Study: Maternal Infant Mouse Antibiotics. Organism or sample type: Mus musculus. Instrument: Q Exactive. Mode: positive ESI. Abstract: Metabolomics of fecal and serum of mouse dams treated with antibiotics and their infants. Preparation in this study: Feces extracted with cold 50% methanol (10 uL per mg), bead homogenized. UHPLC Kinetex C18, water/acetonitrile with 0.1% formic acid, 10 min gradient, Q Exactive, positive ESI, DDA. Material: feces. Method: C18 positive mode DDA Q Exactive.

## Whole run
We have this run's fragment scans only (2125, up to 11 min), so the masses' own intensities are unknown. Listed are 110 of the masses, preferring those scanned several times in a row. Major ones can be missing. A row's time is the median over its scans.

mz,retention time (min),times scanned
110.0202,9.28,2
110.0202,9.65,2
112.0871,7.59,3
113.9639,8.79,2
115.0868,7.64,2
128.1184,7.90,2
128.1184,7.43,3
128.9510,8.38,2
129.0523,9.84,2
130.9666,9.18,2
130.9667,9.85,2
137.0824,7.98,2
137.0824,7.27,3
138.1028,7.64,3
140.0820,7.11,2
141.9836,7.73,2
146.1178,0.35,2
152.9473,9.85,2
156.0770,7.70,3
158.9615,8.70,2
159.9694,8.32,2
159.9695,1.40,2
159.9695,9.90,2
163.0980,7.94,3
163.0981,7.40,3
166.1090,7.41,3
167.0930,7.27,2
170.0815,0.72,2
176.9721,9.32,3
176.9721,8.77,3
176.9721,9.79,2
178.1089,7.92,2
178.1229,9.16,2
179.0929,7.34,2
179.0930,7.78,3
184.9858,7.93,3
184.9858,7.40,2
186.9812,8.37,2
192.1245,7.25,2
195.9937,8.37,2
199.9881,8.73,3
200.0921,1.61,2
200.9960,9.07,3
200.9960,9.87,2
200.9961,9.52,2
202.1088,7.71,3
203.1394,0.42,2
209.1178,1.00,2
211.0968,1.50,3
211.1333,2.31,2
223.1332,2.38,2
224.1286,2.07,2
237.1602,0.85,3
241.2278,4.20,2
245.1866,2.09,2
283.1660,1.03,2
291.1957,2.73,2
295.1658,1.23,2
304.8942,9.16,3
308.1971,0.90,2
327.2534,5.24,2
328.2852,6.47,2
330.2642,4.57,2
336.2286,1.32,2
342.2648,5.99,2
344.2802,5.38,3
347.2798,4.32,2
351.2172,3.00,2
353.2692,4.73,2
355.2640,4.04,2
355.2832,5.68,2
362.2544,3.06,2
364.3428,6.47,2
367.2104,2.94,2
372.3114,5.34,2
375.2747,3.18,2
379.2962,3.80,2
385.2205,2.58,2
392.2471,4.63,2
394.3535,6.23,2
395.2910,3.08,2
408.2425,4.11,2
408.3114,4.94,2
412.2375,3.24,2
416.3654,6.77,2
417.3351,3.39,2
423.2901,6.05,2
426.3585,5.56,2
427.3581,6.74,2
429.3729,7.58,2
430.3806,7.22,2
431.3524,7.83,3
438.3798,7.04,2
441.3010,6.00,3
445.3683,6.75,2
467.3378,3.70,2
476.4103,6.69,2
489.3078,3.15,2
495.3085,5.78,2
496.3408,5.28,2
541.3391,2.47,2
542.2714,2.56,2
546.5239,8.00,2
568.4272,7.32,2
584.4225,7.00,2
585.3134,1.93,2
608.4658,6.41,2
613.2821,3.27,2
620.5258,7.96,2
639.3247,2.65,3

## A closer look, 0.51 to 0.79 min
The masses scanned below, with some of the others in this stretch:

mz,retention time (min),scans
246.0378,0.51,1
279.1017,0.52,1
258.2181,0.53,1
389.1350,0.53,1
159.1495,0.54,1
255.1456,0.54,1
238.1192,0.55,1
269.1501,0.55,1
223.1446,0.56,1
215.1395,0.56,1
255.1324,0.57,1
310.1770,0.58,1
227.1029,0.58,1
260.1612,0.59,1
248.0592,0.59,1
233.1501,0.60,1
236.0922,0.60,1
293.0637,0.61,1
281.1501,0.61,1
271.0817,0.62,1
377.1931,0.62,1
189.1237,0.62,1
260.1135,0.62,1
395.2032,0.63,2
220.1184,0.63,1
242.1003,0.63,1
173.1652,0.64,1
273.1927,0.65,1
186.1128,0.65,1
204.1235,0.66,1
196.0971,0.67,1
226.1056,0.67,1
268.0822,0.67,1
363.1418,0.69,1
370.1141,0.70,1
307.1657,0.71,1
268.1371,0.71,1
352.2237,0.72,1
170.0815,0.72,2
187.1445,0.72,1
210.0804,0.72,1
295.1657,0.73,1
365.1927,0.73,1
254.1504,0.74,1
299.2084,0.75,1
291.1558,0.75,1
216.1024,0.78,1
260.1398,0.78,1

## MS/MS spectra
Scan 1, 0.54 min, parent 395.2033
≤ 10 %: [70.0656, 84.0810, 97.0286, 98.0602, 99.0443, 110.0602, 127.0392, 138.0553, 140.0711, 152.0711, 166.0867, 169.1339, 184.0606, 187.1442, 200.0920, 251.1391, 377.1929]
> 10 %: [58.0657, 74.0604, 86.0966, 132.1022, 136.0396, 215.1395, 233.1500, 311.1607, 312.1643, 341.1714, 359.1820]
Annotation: Likely formula C16H30N2O9 ([M+H]+, ion C16H31N2O9+). Confidence 0.86.
Fragment ions:
58.0657 = C3H8N+
70.0656 = C4H8N+
74.0604 = C3H8NO+
84.0810 = C5H10N+
86.0966 = C5H12N+
97.0286 = C5H5O2+
98.0602 = C5H8NO+
99.0443 = C5H7O2+
110.0602 = C6H8NO+
127.0392 = C6H7O3+
132.1022 = C6H14NO2+
136.0396 = C7H6NO2+
138.0553 = C7H8NO2+
140.0711 = C7H10NO2+
152.0711 = C8H10NO2+
166.0867 = C9H12NO2+
169.1339 = C9H17N2O+
184.0606 = C8H10NO4+
187.1442 = C9H19N2O2+
200.0920 = C9H14NO4+
215.1395 = C10H19N2O3+
233.1500 = C10H21N2O4+
251.1391 = C13H19N2O3+
311.1607 = C15H23N2O5+
341.1714 = C16H25N2O6+
359.1820 = C16H27N2O7+
377.1929 = C16H29N2O8+

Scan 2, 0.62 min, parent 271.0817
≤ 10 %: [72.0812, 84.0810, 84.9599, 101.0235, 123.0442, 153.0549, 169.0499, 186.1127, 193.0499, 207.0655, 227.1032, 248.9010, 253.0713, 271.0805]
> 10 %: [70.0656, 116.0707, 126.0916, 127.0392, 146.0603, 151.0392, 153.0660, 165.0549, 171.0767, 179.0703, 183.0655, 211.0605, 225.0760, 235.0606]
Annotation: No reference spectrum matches. Formula: undetermined. Neutral losses: 2 H2O to 235.0606, CH2O2 to 225.0760, C2H4O2 to 211.0605. By mass alone: 169.0499 C8H9O4+, 153.0660 C7H9N2O2+, 153.0549 C8H9O3+, 127.0392 C6H7O3+, 123.0442 C7H7O2+, 116.0707 C5H10NO2+, 101.0235 C4H5O3+, 84.0810 C5H10N+, 70.0656 C4H8N+.

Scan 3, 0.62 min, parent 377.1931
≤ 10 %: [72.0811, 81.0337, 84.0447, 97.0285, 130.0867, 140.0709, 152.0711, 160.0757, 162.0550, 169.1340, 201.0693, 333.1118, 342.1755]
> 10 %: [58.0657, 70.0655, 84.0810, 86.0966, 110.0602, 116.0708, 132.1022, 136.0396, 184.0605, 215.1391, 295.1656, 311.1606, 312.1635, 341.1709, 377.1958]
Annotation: Appears at about the same time as scan 1, and the two masses fit one molecule, C16H30N2O9, as [M+H]+ there and [M+H-H2O]+ here. That would make the ion C16H29N2O8+.
Fragment ions:
58.0657 = C3H8N+
70.0655 = C4H8N+
72.0811 = C4H10N+
81.0337 = C5H5O+
84.0447 = C4H6NO+
84.0810 = C5H10N+
86.0966 = C5H12N+
97.0285 = C5H5O2+
110.0602 = C6H8NO+
116.0708 = C5H10NO2+
130.0867 = C6H12NO2+
132.1022 = C6H14NO2+
136.0396 = C7H6NO2+
140.0709 = C7H10NO2+
152.0711 = C8H10NO2+
160.0757 = C10H10NO+
162.0550 = C9H8NO2+
169.1340 = C9H17N2O+
184.0605 = C8H10NO4+
215.1391 = C10H19N2O3+
295.1656 = C15H23N2O4+
311.1606 = C15H23N2O5+
341.1709 = C16H25N2O6+
377.1958 = C16H29N2O8+ precursor
Ranked candidates for C16H28N2O8 [M+H]+:
CC(C)C(NCC(=O)C(O)C(O)C(O)CO)C(=O)N1CCCC1C(=O)O (in silico) (0.06)
CC(C)C(NCC1(O)OC(CO)C(O)C1O)C(=O)N1CCCC1C(=O)O (in silico) (0.04)
none of these (0.90)

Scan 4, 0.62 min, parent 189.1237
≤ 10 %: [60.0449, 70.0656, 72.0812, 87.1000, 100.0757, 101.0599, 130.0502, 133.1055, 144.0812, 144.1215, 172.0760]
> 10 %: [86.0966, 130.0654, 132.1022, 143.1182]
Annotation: Likely formula C8H16N2O3 ([M+H]+, ion C8H17N2O3+). Confidence 0.93.
Fragment ions:
60.0449 = C2H6NO+
72.0812 = C4H10N+
86.0966 = C5H12N+
100.0757 = C5H10NO+
132.1022 = C6H14NO2+
143.1182 = C7H15N2O+
Ranked candidates for C8H16N2O3 [M+H]+:
Gly-Ile, CCC(C)C(NC(=O)CN)C(=O)O (0.15)
Gly-Leu, CC(C)CC(NC(=O)CN)C(=O)O (0.12)
none of these (0.73)

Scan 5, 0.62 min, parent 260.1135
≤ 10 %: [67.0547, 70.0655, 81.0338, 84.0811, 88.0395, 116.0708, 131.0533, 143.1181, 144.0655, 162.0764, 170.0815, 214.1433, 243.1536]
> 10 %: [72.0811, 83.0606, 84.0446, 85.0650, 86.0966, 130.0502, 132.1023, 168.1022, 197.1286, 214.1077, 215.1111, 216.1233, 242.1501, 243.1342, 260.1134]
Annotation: Likely formula C11H17NO6 ([M+H]+, ion C11H18NO6+). Confidence 0.92. Likely class: Carboxylic acids and derivatives.
Fragment ions:
67.0547 = C5H7+
70.0655 = C4H8N+
72.0811 = C4H10N+
84.0446 = C4H6NO+
84.0811 = C5H10N+
85.0650 = C5H9O+
86.0966 = C5H12N+
88.0395 = C3H6NO2+
116.0708 = C5H10NO2+
130.0502 = C5H8NO3+
132.1023 = C6H14NO2+
144.0655 = C6H10NO3+
162.0764 = C6H12NO4+
168.1022 = C9H14NO2+
170.0815 = C8H12NO3+
214.1077 = C10H16NO4+
216.1233 = C10H18NO4+
260.1134 = C11H18NO6+ precursor

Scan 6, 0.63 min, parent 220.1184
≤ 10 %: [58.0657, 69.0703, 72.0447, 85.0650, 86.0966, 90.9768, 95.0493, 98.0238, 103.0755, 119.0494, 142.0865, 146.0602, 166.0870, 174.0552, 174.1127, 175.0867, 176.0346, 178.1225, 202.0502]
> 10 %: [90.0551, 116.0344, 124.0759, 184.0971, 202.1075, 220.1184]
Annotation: C9H17NO5, seen as [M+H]+. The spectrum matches pantothenic acid, CC(C)(CO)C(O)C(=O)NCCC(=O)O (MSI level 2).
Fragment ions:
69.0703 = C5H9+
72.0447 = C3H6NO+
85.0650 = C5H9O+
86.0966 = C5H12N+
90.0551 = C3H8NO2+
95.0493 = C6H7O+
98.0238 = C4H4NO2+
103.0755 = C5H11O2+
116.0344 = C4H6NO3+
124.0759 = C7H10NO+
142.0865 = C7H12NO2+
166.0870 = C9H12NO2+
174.1127 = C8H16NO3+
184.0971 = C9H14NO3+
202.1075 = C9H16NO4+
220.1184 = C9H18NO5+ precursor

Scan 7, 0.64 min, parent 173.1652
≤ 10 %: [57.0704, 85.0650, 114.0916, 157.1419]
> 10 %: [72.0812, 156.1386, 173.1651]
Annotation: Likely formula C9H20N2O ([M+H]+, ion C9H21N2O+). Confidence 0.99.
Fragment ions:
57.0704 = C4H9+
72.0812 = C4H10N+
85.0650 = C5H9O+
114.0916 = C6H12NO+
156.1386 = C9H18NO+
173.1651 = C9H21N2O+ precursor

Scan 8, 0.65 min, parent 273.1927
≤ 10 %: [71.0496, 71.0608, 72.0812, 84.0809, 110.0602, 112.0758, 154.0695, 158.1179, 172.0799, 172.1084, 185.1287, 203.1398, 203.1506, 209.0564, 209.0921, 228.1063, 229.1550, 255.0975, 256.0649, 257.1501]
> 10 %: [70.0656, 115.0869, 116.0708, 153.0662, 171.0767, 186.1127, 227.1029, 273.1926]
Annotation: Likely formula C12H24N4O3 ([M+H]+, ion C12H25N4O3+). Confidence 0.74.
Fragment ions:
70.0656 = C4H8N+
71.0608 = C3H7N2+
72.0812 = C4H10N+
84.0809 = C5H10N+
110.0602 = C6H8NO+
115.0869 = C5H11N2O+
116.0708 = C5H10NO2+
158.1179 = C8H16NO2+
171.0767 = C7H11N2O3+
185.1287 = C9H17N2O2+
186.1127 = C9H16NO3+
203.1506 = C8H19N4O2+
273.1926 = C12H25N4O3+ precursor

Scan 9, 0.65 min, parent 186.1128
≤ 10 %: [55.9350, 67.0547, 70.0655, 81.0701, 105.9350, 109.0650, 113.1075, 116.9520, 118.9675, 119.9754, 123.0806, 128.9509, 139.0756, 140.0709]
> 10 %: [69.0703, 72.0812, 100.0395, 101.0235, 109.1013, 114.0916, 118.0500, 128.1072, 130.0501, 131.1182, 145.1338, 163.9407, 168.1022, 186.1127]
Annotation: The ion is C9H16NO3+. Confidence 1.00.
Fragment ions:
67.0547 = C5H7+
69.0703 = C5H9+
70.0655 = C4H8N+
72.0812 = C4H10N+
81.0701 = C6H9+
100.0395 = C4H6NO2+
101.0235 = C4H5O3+
109.0650 = C7H9O+
109.1013 = C8H13+
114.0916 = C6H12NO+
118.0500 = C4H8NO3+
123.0806 = C8H11O+
128.1072 = C7H14NO+
130.0501 = C5H8NO3+
139.0756 = C8H11O2+
140.0709 = C7H10NO2+
168.1022 = C9H14NO2+
186.1127 = C9H16NO3+ precursor

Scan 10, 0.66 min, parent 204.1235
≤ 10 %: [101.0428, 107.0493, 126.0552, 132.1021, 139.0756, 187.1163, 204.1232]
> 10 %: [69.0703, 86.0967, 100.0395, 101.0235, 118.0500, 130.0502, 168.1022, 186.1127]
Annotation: The ion is C9H18NO4+. Confidence 1.00.
Fragment ions:
69.0703 = C5H9+
86.0967 = C5H12N+
100.0395 = C4H6NO2+
101.0235 = C4H5O3+
118.0500 = C4H8NO3+
126.0552 = C6H8NO2+
130.0502 = C5H8NO3+
132.1021 = C6H14NO2+
139.0756 = C8H11O2+
168.1022 = C9H14NO2+
186.1127 = C9H16NO3+
204.1232 = C9H18NO4+ precursor

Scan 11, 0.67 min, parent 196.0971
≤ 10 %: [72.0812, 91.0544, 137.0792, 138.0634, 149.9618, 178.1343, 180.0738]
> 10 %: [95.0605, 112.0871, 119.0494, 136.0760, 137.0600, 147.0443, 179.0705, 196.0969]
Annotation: Tentatively Tyrosine methyl ester, COC(=O)C(N)Cc1ccc(O)cc1 or a related isomer (C10H13NO3, [M+H]+). Confidence 0.59.
Fragment ions:
72.0812 = C4H10N+
91.0544 = C7H7+
119.0494 = C8H7O+
136.0760 = C8H10NO+
137.0600 = C8H9O2+
147.0443 = C9H7O2+
179.0705 = C10H11O3+
196.0969 = C10H14NO3+ precursor
Ranked candidates for C10H13NO3 [M+H]+:
Tyrosine methyl ester, COC(=O)C(N)Cc1ccc(O)cc1 (0.46)
none of these (0.54)

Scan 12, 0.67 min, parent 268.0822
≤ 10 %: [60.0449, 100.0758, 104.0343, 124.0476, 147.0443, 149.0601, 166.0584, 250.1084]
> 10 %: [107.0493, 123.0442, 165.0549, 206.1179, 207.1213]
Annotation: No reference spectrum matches. Formula: undetermined. By mass alone: 123.0442 C7H7O2+, 107.0493 C7H7O+, 104.0343 C3H6NO3+.

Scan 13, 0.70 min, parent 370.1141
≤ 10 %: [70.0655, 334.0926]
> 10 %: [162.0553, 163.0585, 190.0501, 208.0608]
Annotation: Likely formula C16H19NO9 ([M+H]+, ion C16H20NO9+). Confidence 0.96.
Fragment ions:
162.0553 = C9H8NO2+
190.0501 = C10H8NO3+
208.0608 = C10H10NO4+

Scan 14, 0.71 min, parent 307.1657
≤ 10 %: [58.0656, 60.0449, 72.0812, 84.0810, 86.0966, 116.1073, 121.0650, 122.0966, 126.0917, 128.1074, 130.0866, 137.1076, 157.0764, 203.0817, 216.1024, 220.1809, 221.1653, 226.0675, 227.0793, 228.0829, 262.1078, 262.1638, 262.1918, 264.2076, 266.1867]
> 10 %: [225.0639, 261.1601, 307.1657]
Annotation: The ion is C16H23N2O4+. Confidence 0.98.
Fragment ions:
58.0656 = C3H8N+
60.0449 = C2H6NO+
72.0812 = C4H10N+
84.0810 = C5H10N+
86.0966 = C5H12N+
116.1073 = C6H14NO+
121.0650 = C8H9O+
122.0966 = C8H12N+
126.0917 = C7H12NO+
128.1074 = C7H14NO+
130.0866 = C6H12NO2+
137.1076 = C8H13N2+
157.0764 = C10H9N2+
203.0817 = C11H11N2O2+
216.1024 = C13H14NO2+
221.1653 = C13H21N2O+
261.1601 = C15H21N2O2+
262.1078 = C14H16NO4+
307.1657 = C16H23N2O4+ precursor

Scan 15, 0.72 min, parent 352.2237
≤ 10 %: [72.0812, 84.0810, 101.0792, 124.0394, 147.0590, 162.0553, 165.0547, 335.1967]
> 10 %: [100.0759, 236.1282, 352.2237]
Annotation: Likely formula C18H29N3O4 ([M+H]+, ion C18H30N3O4+). Confidence 0.92.
Fragment ions:
72.0812 = C4H10N+
84.0810 = C5H10N+
100.0759 = C5H10NO+
124.0394 = C6H6NO2+
162.0553 = C9H8NO2+
165.0547 = C9H9O3+
236.1282 = C13H18NO3+
335.1967 = C18H27N2O4+
352.2237 = C18H30N3O4+ precursor
Ranked candidates for C18H29N3O4 [M+H]+:
CC(=O)NCCCNCCCCNC(=O)CCc1ccc(O)c(O)c1 (in silico) (0.19)
none of these (0.81)

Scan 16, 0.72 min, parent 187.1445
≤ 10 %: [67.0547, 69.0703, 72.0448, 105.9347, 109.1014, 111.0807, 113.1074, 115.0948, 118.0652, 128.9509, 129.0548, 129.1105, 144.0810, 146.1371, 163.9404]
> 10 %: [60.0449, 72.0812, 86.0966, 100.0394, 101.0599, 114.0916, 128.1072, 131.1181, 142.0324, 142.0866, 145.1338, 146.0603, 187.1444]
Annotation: The ion is C9H19N2O2+. A better scan would help confirm this. Confidence 0.98.
Fragment ions:
60.0449 = C2H6NO+
67.0547 = C5H7+
69.0703 = C5H9+
72.0448 = C3H6NO+
72.0812 = C4H10N+
86.0966 = C5H12N+
100.0394 = C4H6NO2+
101.0599 = C5H9O2+
109.1014 = C8H13+
111.0807 = C7H11O+
113.1074 = C6H13N2+
114.0916 = C6H12NO+
128.1072 = C7H14NO+
131.1181 = C6H15N2O+
142.0866 = C7H12NO2+
145.1338 = C7H17N2O+
187.1444 = C9H19N2O2+ precursor

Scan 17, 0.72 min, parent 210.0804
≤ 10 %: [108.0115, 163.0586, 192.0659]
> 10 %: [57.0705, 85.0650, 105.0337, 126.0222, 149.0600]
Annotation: Likely formula C7H15NO4S ([M+H]+, ion C7H16NO4S+). Confidence 0.96.
Fragment ions:
57.0705 = C4H9+
85.0650 = C5H9O+
105.0337 = C7H5O+
126.0222 = C2H8NO3S+

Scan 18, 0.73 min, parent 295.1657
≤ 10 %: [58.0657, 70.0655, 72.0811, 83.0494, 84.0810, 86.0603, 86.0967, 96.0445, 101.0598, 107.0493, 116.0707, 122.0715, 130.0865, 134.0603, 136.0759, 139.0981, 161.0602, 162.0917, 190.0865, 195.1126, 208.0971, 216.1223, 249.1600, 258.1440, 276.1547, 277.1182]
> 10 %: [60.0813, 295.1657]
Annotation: Likely formula C15H23N2O4 ([M]+, ion C15H23N2O4+). Confidence 0.86.
Fragment ions:
58.0657 = C3H8N+
60.0813 = C3H10N+
70.0655 = C4H8N+
72.0811 = C4H10N+
83.0494 = C5H7O+
84.0810 = C5H10N+
86.0603 = C4H8NO+
86.0967 = C5H12N+
96.0445 = C5H6NO+
101.0598 = C5H9O2+
107.0493 = C7H7O+
116.0707 = C5H10NO2+
130.0865 = C6H12NO2+
134.0603 = C8H8NO+
136.0759 = C8H10NO+
161.0602 = C10H9O2+
162.0917 = C10H12NO+
190.0865 = C11H12NO2+
195.1126 = C10H15N2O2+
208.0971 = C11H14NO3+
249.1600 = C14H21N2O2+
295.1657 = C15H23N2O4+ precursor
Ranked candidates for C15H23N2O4 [M]+:
CC(C(=O)NC(Cc1ccc(O)cc1)C(=O)O)[N+](C)(C)C (in silico) (0.22)
none of these (0.78)

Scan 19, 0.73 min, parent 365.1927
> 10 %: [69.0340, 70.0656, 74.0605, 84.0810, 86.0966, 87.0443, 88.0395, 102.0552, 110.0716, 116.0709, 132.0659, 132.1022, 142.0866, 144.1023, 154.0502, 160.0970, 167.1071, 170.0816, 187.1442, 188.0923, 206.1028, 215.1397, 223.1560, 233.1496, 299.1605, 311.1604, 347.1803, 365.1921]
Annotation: Likely formula C15H28N2O8 ([M+H]+, ion C15H29N2O8+). Confidence 0.81.
Fragment ions:
69.0340 = C4H5O+
70.0656 = C4H8N+
74.0605 = C3H8NO+
84.0810 = C5H10N+
86.0966 = C5H12N+
87.0443 = C4H7O2+
88.0395 = C3H6NO2+
102.0552 = C4H8NO2+
116.0709 = C5H10NO2+
132.0659 = C5H10NO3+
132.1022 = C6H14NO2+
142.0866 = C7H12NO2+
144.1023 = C7H14NO2+
154.0502 = C7H8NO3+
160.0970 = C7H14NO3+
167.1071 = C10H15O2+
170.0816 = C8H12NO3+
187.1442 = C9H19N2O2+
188.0923 = C8H14NO4+
206.1028 = C8H16NO5+
215.1397 = C10H19N2O3+
233.1496 = C10H21N2O4+
299.1605 = C14H23N2O5+
311.1604 = C15H23N2O5+
365.1921 = C15H29N2O8+ precursor

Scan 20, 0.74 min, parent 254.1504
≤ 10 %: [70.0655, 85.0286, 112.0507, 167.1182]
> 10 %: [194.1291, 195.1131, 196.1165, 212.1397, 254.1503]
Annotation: The ion is C12H20N3O3+. Confidence 0.99.
Fragment ions:
70.0655 = C4H8N+
85.0286 = C4H5O2+
112.0507 = C4H6N3O+
167.1182 = C9H15N2O+
194.1291 = C10H16N3O+
195.1131 = C10H15N2O2+
212.1397 = C10H18N3O2+
254.1503 = C12H20N3O3+ precursor

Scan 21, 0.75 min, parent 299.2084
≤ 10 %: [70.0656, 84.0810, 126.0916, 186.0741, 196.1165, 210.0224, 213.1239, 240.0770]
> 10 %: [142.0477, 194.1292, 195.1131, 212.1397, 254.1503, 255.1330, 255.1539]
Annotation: Ion formula probably C14H27N4O3+. Confidence 0.70.
Fragment ions:
70.0656 = C4H8N+
84.0810 = C5H10N+
194.1292 = C10H16N3O+
195.1131 = C10H15N2O2+
212.1397 = C10H18N3O2+
213.1239 = C10H17N2O3+
254.1503 = C12H20N3O3+

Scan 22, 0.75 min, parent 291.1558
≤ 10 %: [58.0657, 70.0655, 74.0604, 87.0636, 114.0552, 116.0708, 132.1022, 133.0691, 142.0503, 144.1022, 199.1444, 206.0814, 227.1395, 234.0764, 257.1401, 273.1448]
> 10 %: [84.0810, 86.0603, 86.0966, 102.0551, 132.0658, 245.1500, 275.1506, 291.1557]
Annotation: Likely formula C12H22N2O6 ([M+H]+, ion C12H23N2O6+). Confidence 0.98.
Fragment ions:
58.0657 = C3H8N+
70.0655 = C4H8N+
74.0604 = C3H8NO+
84.0810 = C5H10N+
86.0603 = C4H8NO+
86.0966 = C5H12N+
102.0551 = C4H8NO2+
114.0552 = C5H8NO2+
116.0708 = C5H10NO2+
132.0658 = C5H10NO3+
132.1022 = C6H14NO2+
199.1444 = C10H19N2O2+
206.0814 = C11H12NO3+
227.1395 = C11H19N2O3+
245.1500 = C11H21N2O4+
273.1448 = C12H21N2O5+
291.1557 = C12H23N2O6+ precursor
Ranked candidates for C12H22N2O6 [M+H]+:
CCC(C)C(NC(=O)CNC(C(=O)O)C(C)O)C(=O)O (in silico) (0.07)
CC(C)CC(NC(=O)CNC(C(=O)O)C(C)O)C(=O)O (in silico) (0.06)
none of these (0.87)

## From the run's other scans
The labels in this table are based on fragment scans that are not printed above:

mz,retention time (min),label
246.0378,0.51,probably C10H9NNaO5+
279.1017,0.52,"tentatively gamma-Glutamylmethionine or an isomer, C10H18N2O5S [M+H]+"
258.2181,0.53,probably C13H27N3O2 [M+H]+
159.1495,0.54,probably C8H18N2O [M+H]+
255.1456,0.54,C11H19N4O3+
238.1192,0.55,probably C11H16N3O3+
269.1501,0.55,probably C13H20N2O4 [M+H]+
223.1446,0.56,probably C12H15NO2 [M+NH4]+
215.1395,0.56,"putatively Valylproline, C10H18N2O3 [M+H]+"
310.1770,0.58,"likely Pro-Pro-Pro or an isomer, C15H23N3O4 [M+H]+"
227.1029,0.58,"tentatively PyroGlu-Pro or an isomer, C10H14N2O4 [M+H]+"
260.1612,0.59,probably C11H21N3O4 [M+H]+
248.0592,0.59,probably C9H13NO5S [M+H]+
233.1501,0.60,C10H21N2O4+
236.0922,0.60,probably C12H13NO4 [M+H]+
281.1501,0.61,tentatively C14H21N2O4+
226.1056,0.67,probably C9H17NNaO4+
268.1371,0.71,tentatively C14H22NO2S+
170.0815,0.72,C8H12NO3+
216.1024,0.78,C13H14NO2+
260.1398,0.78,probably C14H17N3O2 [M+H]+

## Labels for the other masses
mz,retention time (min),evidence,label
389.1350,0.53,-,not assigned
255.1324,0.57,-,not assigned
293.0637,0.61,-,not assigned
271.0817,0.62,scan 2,not assigned
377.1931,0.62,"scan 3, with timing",probably [M+H-H2O]+ of the molecule that gives 395.2032 (C16H30N2O9)
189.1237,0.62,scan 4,probably C8H16N2O3 [M+H]+
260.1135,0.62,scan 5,probably C11H17NO6 [M+H]+
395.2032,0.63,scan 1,probably C16H30N2O9 [M+H]+
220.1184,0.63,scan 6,"putatively pantothenic acid, C9H17NO5 [M+H]+"
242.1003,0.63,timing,probably [M+Na]+ of the molecule that gives 220.1184 (putatively pantothenic acid)
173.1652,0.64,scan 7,probably C9H20N2O [M+H]+
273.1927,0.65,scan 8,probably C12H24N4O3 [M+H]+
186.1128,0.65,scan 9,C9H16NO3+
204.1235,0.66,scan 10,C9H18NO4+
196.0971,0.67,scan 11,"tentatively Tyrosine methyl ester or an isomer, C10H13NO3 [M+H]+"
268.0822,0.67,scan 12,not assigned
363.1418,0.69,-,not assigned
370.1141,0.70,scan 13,probably C16H19NO9 [M+H]+
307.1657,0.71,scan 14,C16H23N2O4+
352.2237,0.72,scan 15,probably C18H29N3O4 [M+H]+
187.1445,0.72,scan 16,probably C9H19N2O2+
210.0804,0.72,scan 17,probably C7H15NO4S [M+H]+
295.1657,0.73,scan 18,probably C15H23N2O4 [M]+
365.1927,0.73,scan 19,probably C15H28N2O8 [M+H]+
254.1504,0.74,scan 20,C12H20N3O3+
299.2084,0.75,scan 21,tentatively C14H27N4O3+
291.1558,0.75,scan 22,probably C12H22N2O6 [M+H]+

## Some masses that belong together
- At 0.63 min, 2 masses probably come from one molecule, C16H30N2O9: 395.2032 [M+H]+ and 377.1931 [M+H-H2O]+.
- At 0.63 min, 2 masses probably come from one molecule, putatively pantothenic acid (C9H17NO5): 220.1184 [M+H]+ and 242.1003 [M+Na]+.